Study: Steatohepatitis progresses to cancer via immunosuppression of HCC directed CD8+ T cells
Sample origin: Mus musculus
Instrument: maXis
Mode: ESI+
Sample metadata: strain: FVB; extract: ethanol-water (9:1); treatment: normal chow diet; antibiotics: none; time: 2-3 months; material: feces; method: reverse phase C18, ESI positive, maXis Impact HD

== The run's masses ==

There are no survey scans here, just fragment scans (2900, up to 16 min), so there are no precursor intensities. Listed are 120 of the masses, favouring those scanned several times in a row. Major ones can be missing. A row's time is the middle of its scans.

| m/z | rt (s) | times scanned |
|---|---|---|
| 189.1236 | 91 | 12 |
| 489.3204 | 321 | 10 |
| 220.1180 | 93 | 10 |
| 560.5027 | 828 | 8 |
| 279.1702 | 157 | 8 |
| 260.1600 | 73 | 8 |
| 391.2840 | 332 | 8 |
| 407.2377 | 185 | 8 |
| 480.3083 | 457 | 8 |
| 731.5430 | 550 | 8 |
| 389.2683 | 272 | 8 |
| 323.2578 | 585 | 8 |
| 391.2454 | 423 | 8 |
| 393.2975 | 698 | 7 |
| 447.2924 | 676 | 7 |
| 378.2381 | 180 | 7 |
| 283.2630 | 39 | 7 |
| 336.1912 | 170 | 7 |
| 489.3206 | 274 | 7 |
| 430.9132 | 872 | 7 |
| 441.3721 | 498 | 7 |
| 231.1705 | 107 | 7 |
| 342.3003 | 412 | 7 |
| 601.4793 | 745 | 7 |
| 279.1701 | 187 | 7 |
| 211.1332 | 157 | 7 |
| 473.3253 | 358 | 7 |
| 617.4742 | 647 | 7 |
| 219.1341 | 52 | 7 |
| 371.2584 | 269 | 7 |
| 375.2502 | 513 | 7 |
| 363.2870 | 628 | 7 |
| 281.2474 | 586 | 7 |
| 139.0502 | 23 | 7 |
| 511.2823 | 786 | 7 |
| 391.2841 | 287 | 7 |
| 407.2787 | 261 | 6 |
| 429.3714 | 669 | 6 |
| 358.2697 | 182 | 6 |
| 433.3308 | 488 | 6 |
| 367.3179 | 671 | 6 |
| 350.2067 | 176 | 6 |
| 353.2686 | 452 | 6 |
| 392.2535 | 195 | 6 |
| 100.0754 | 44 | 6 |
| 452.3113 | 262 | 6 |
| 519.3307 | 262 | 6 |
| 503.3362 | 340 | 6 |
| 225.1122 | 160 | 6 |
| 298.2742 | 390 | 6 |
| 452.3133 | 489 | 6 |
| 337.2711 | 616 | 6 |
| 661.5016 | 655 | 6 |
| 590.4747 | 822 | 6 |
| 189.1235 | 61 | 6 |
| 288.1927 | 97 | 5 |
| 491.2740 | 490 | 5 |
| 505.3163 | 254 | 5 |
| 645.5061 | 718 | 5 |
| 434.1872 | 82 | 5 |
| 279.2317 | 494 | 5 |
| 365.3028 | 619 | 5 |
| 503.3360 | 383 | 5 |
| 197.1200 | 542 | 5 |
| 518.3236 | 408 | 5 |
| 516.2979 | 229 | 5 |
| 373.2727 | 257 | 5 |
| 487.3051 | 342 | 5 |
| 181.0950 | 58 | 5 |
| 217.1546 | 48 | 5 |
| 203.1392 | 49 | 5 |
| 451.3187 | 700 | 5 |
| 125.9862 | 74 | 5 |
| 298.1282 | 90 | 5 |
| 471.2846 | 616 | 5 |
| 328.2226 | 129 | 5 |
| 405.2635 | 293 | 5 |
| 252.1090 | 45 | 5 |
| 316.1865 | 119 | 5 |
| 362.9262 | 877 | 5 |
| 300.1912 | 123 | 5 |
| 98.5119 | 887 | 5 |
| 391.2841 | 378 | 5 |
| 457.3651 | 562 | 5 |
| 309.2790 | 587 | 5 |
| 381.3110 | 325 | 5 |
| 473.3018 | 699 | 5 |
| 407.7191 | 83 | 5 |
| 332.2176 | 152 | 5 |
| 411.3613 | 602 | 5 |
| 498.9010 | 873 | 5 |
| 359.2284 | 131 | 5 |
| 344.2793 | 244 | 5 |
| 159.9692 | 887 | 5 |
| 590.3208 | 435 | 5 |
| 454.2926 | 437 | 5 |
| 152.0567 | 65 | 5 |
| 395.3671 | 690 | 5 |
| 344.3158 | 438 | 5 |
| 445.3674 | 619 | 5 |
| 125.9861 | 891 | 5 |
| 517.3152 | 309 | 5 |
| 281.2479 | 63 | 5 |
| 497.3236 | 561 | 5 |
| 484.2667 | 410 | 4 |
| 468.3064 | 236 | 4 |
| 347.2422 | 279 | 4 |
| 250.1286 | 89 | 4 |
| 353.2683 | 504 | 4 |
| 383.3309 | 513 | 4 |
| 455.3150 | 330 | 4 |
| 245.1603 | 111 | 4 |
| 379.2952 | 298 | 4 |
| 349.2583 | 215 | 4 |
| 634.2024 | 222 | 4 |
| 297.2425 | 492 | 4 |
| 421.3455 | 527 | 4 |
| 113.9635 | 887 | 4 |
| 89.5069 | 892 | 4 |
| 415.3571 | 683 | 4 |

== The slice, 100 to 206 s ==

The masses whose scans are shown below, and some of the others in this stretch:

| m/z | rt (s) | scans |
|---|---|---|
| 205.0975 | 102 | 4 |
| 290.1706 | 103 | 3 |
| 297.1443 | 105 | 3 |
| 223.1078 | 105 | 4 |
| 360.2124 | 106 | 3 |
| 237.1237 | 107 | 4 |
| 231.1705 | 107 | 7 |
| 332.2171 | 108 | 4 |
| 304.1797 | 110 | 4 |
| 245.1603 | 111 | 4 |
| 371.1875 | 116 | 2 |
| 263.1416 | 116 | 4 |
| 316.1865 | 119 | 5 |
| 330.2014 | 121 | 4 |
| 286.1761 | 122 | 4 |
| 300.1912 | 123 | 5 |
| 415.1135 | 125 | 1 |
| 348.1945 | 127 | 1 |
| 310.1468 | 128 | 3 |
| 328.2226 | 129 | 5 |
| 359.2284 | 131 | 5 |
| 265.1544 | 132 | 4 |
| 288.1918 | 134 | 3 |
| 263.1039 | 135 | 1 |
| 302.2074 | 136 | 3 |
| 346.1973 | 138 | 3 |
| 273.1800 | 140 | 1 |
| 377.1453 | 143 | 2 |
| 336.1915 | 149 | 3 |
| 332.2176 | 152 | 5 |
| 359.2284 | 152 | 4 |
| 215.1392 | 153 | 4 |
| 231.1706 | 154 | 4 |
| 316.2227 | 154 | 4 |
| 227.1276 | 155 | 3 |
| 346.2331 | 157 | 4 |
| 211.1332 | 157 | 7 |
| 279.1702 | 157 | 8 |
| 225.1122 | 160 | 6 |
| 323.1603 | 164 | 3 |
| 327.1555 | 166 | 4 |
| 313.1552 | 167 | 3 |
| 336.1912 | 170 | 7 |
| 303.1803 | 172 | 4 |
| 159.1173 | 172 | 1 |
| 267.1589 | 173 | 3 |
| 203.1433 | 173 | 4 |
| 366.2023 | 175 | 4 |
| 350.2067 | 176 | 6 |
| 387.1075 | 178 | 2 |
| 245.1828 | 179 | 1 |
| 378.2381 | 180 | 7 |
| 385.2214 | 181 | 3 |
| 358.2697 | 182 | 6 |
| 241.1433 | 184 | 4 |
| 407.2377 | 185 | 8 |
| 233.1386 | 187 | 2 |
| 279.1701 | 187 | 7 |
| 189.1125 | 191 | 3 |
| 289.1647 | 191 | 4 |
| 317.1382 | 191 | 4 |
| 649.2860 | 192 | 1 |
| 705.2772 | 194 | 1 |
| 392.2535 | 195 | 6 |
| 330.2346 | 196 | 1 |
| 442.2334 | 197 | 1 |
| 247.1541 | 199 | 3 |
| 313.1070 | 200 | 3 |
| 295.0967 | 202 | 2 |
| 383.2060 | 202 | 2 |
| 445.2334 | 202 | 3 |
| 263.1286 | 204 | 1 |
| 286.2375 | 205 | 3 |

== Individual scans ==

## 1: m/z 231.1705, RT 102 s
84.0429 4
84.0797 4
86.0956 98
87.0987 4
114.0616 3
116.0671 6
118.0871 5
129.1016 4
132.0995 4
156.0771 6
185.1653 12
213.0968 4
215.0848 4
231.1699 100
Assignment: [M+H]+ of C11H22N2O3; probably ValylIsoleucine, CCC(C)C(NC(=O)C(N)C(C)C)C(=O)O or a near isomer. This scan alone may not settle the call.

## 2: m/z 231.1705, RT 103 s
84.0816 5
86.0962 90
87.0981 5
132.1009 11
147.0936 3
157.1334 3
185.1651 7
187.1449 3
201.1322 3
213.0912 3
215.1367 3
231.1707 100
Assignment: C11H23N2O3+; most likely C11H22N2O3 as [M+H]+. No structure assigned. This scan alone may not settle the call.

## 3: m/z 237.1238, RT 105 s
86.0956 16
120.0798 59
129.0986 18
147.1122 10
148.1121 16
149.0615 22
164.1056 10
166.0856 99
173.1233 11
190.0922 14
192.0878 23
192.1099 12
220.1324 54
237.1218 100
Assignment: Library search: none. No confident formula. By mass alone: 148.1121 C10H14N+.

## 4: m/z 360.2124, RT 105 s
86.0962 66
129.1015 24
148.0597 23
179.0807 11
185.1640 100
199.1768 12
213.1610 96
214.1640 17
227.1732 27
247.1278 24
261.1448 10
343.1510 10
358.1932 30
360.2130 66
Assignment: C16H30N3O6+; most likely C16H29N3O6 as [M+H]+. No structure assigned. This scan alone may not settle the call.
Possible structures for C16H29N3O6 [M+H]+ (probability): Leu-Val-Glu, CC(C)CC(N)C(=O)NC(C(=O)NC(CCC(=O)O)C(=O)O)C(C)C 15%; Ile-Val-Glu, CCC(C)C(N)C(=O)NC(C(=O)NC(CCC(=O)O)C(=O)O)C(C)C 8%; Val-Leu-Glu, CC(C)CC(NC(=O)C(N)C(C)C)C(=O)NC(CCC(=O)O)C(=O)O 7%; Val-Ile-Glu, CCC(C)C(NC(=O)C(N)C(C)C)C(=O)NC(CCC(=O)O)C(=O)O 5%; other 65%

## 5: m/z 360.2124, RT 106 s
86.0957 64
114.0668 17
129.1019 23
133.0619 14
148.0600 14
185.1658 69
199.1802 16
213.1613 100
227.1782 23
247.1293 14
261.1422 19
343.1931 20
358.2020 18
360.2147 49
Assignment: Assigned product ions: 185.1658 C10H21N2O+, 129.1019 C6H13N2O+, 114.0668 C4H8N3O+, 86.0957 C5H12N+. Tentative composition C16H30N3O6+.
Possible structures for C16H29N3O6 [M+H]+ (probability): Leu-Val-Glu, CC(C)CC(N)C(=O)NC(C(=O)NC(CCC(=O)O)C(=O)O)C(C)C 14%; Ile-Val-Glu, CCC(C)C(N)C(=O)NC(C(=O)NC(CCC(=O)O)C(=O)O)C(C)C 11%; Val-Leu-Glu, CC(C)CC(NC(=O)C(N)C(C)C)C(=O)NC(CCC(=O)O)C(=O)O 9%; Val-Ile-Glu, CCC(C)C(NC(=O)C(N)C(C)C)C(=O)NC(CCC(=O)O)C(=O)O 6%; CCC(C)C(N)C(=O)NC(C(=O)NC(C(=O)O)C(C)C(=O)O)C(C)C (in silico) 3%; other 57%

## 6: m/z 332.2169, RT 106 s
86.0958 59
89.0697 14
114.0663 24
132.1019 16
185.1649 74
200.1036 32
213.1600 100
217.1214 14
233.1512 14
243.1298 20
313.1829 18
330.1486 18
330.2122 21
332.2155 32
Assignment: C15H30N3O5+; most likely C15H29N3O5 as [M+H]+. No structure assigned. This scan alone may not settle the call.

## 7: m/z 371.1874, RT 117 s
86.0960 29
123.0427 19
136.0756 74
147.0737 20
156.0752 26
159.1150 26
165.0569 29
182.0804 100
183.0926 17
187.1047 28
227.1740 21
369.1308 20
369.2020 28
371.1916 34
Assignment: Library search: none. No confident formula. By mass alone: 136.0756 C8H10NO+, 86.0960 C5H12N+. Possible markers: 136.0756 (tyrosine immonium), 86.0960 (leucine or isoleucine immonium).

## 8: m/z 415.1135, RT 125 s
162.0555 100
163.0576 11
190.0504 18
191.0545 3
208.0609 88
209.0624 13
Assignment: Fragment formulas: 208.0609 C10H10NO4+, 162.0555 C9H8NO2+. Composition C20H19N2O8+; not identified further.

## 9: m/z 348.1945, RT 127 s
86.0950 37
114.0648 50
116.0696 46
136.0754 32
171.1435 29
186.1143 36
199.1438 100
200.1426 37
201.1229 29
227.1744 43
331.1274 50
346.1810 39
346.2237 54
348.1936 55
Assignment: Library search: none. No confident formula.

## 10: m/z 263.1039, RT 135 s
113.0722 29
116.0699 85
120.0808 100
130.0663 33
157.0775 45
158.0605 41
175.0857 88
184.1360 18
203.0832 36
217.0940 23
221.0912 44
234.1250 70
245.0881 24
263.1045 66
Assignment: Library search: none. No confident formula. Mass differences fit C2H4O2 to 203.0832. By mass alone: 120.0808 C8H10N+, 116.0699 C5H10NO2+. Possible markers: 120.0808 (phenylalanine immonium).

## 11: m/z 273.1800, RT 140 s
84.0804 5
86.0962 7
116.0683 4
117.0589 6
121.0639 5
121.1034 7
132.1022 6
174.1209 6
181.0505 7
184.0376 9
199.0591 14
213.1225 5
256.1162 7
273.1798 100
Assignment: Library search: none. No confident formula. By mass alone: 132.1022 C6H14NO2+, 86.0962 C5H12N+, 84.0804 C5H10N+. Possible markers: 86.0962 (leucine or isoleucine immonium), 84.0804 (lysine or pipecolate immonium).

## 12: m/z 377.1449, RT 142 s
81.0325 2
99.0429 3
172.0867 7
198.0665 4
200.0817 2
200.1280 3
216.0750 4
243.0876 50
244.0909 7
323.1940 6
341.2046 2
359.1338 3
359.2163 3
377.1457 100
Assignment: Assigned ions: 359.1338 C17H19N4O5+, 243.0876 C12H11N4O2+, 200.0817 C11H10N3O+, 198.0665 C11H8N3O+, 172.0867 C10H10N3+. Tentative: Riboflavin (C17H20N4O6, [M+H]+), c12cc(C)c(C)cc1n(CC(O)C(O)C(O)CO)c1nc(=O)[nH]c(=O)c-1n2, or a close isomer.

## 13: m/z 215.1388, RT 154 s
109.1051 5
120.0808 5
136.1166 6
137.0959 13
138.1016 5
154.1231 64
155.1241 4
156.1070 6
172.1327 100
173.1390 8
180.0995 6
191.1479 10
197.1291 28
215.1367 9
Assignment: Assigned product ions: 197.1291 C10H17N2O2+, 172.1327 C9H18NO2+, 154.1231 C9H16NO+, 137.0959 C9H13O+, 120.0808 C8H10N+. C10H19N2O3+; most likely C10H18N2O3 as [M+H]+. No structure assigned.
Possible structures for C10H18N2O3 [M+H]+ (probability): Dethiobiotin, CC1NC(=O)NC1CCCCCC(=O)O 37%; 2-[1-[(carbamoylamino)methyl]cyclohexyl]acetic acid, NC(=O)NCC1(CC(=O)O)CCCCC1 16%; other 47%

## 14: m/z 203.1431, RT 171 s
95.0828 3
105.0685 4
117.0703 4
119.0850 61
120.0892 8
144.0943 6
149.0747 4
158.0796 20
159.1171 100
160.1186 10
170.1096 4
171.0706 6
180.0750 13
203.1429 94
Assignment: Composition C14H19O+; not identified further. This scan alone may not settle the call.

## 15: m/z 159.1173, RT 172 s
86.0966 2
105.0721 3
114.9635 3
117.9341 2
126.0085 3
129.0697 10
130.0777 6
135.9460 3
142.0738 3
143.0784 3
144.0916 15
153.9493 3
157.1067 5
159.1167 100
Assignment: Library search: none. No confident formula. By mass alone: 129.0697 C10H9+.

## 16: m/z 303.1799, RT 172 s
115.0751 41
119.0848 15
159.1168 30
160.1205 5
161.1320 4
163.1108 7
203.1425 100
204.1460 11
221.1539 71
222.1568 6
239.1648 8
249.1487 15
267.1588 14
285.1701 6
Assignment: Assigned ions: 221.1539 C14H21O2+, 203.1425 C14H19O+, 115.0751 C6H11O2+. C15H27O6+; most likely C15H26O6 as [M+H]+. No structure assigned.

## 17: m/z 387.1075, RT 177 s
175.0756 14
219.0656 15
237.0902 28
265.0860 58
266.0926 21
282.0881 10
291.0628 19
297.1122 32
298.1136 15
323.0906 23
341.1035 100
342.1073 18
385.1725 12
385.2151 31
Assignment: Peaks explained: 297.1122 C18H17O4+, 265.0860 C17H13O3+, 237.0902 C16H13O2+. C20H19O8+; most likely C20H18O8 as [M+H]+. No structure assigned.
Possible structures for C20H18O8 [M+H]+ (probability): Terphenolide, COc1cc(-c2ccc(O)cc2)c(OC)c(O)c1C1=CC(=O)OC1CC(=O)O 10%; DCA-CC, COc1cc(C2Oc3c(OC)cc(C=CC(=O)O)cc3C2C(=O)O)ccc1O 7%; COc1cc(C=C(C(=O)O)C(=Cc2ccc(O)c(OC)c2)C(=O)O)ccc1O 4%; other 79%

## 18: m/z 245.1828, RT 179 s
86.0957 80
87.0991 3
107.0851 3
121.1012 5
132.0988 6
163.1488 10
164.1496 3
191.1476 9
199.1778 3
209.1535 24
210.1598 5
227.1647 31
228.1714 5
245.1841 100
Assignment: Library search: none. No confident formula.

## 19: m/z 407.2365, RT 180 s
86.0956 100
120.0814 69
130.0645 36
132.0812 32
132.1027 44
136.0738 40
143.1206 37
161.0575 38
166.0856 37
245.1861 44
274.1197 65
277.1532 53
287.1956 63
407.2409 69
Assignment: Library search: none. No confident formula. By mass alone: 132.0812 C9H10N+, 130.0645 C9H8N+, 120.0814 C8H10N+. Possible markers: 130.0645 (indole methylene), 120.0814 (phenylalanine immonium).

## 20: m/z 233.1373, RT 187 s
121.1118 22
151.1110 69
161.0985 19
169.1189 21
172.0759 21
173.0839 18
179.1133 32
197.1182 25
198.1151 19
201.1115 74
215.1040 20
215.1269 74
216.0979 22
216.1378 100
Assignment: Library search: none. No confident formula. Mass differences fit H2O to 215.1269, CH4O to 201.1115.

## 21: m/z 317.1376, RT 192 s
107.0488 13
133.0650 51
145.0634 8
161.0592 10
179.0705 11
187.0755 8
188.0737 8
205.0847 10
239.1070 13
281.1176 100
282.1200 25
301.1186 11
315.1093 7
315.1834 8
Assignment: Assigned ions: 281.1176 C18H17O3+, 239.1070 C16H15O2+, 179.0705 C10H11O3+, 161.0592 C10H9O2+, 133.0650 C9H9O+, 107.0488 C7H7O+. C18H21O5+; most likely C18H20O5 as [M+H]+. No structure assigned.

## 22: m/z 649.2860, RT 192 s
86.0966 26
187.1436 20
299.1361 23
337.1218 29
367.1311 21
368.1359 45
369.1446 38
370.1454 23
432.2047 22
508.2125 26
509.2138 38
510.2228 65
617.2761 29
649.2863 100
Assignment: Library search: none. No confident formula. By mass alone: 86.0966 C5H12N+. Possible markers: 86.0966 (leucine or isoleucine immonium).

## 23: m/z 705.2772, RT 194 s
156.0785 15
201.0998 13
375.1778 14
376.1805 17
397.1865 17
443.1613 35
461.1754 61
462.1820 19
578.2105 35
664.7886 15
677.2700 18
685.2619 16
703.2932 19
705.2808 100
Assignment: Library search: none. No confident formula.

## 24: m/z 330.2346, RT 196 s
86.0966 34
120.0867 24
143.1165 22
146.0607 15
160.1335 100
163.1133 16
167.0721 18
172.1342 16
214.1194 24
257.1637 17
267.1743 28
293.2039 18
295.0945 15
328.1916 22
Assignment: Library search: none. No confident formula. By mass alone: 160.1335 C8H18NO2+, 86.0966 C5H12N+. Possible markers: 86.0966 (leucine or isoleucine immonium).

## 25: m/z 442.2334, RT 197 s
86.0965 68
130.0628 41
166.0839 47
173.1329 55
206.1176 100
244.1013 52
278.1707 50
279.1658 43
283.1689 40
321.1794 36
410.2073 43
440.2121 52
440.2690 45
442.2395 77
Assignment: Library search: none. No confident formula. Mass differences fit CH4O to 410.2073. By mass alone: 173.1329 C13H17+, 86.0965 C5H12N+. Possible markers: 86.0965 (leucine or isoleucine immonium).

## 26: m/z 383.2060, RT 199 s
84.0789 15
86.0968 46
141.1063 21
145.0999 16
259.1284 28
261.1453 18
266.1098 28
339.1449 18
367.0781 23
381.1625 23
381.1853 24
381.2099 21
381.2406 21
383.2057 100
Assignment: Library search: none. No confident formula. By mass alone: 86.0968 C5H12N+. Possible markers: 86.0968 (leucine or isoleucine immonium).

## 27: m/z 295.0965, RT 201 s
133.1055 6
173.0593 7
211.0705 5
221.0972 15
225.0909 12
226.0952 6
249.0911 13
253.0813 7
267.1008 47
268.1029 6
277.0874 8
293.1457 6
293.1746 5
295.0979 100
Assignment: Assigned ions: 267.1008 C17H15O3+, 249.0911 C17H13O2+, 225.0909 C15H13O2+, 173.0593 C11H9O2+. Composition C18H15O4+; not identified further.

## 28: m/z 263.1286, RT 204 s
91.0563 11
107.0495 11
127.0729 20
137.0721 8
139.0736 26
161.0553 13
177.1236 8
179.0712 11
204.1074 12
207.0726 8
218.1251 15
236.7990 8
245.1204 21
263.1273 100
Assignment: Tentative composition C15H19O4+. This scan alone may not settle the call.

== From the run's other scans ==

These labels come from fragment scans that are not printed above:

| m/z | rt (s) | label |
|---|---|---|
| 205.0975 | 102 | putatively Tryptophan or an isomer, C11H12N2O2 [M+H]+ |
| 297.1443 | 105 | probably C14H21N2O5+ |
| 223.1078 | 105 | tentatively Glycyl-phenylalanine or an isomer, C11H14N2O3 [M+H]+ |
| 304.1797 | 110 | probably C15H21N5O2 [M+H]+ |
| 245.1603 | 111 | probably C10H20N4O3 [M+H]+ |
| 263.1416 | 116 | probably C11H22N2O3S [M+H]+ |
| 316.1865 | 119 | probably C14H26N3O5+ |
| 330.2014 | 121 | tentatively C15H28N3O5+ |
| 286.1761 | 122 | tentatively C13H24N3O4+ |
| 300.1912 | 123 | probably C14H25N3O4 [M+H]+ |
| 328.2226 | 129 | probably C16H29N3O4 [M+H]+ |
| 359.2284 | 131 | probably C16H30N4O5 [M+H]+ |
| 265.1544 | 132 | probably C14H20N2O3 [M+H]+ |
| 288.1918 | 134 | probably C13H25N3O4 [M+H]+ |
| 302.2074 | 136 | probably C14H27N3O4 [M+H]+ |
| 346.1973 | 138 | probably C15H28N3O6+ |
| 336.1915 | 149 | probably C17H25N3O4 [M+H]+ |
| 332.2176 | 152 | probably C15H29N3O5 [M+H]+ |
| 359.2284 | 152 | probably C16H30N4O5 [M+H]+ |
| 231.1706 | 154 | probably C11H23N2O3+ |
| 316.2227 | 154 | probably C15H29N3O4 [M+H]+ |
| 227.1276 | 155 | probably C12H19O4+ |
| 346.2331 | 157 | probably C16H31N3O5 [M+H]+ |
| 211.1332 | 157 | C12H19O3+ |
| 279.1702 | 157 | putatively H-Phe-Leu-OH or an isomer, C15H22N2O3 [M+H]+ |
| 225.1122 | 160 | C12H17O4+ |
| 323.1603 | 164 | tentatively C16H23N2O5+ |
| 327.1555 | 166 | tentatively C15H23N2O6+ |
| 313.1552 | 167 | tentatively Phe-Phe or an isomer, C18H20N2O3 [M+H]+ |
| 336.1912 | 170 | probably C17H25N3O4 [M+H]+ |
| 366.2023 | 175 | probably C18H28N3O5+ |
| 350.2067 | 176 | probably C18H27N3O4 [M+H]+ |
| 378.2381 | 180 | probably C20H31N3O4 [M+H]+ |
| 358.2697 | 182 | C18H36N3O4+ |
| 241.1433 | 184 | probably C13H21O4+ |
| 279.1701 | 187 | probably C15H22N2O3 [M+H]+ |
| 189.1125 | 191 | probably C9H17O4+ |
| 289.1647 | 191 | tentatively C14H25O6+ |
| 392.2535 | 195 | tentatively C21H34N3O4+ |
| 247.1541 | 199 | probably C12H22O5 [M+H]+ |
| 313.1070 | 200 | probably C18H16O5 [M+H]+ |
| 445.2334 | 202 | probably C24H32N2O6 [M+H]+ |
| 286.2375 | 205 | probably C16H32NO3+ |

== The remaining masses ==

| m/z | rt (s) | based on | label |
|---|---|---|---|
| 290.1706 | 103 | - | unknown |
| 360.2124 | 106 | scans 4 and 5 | probably C16H29N3O6 [M+H]+ |
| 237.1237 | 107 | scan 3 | unknown |
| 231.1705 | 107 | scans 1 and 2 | likely ValylIsoleucine or an isomer, C11H22N2O3 [M+H]+ |
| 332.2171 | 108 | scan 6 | probably C15H29N3O5 [M+H]+ |
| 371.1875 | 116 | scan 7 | unknown |
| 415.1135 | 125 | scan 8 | C20H19N2O8+ |
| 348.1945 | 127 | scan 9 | unknown |
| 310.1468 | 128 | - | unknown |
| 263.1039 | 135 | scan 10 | unknown |
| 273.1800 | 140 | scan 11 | unknown |
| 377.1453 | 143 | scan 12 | tentatively Riboflavin or an isomer, C17H20N4O6 [M+H]+ |
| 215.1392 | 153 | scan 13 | probably C10H18N2O3 [M+H]+ |
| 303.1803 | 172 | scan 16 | probably C15H26O6 [M+H]+ |
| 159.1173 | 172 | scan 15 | unknown |
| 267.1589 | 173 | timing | probably [M+H-2H2O]+ of the molecule that gives 303.1803 (C15H26O6) |
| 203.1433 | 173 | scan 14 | probably C14H19O+ |
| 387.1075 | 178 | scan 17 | probably C20H18O8 [M+H]+ |
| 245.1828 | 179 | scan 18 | unknown |
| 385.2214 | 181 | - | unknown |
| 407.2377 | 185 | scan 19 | unknown |
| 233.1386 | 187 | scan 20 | unknown |
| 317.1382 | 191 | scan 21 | probably C18H20O5 [M+H]+ |
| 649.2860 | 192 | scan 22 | unknown |
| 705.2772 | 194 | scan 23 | unknown |
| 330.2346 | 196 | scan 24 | unknown |
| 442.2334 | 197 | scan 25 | unknown |
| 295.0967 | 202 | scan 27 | C18H15O4+ |
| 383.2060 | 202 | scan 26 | unknown |
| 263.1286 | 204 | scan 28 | tentatively C15H19O4+ |

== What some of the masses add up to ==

- At 172 s, 2 masses probably come from one molecule, C15H26O6: 303.1803 [M+H]+ and 267.1589 [M+H-2H2O]+.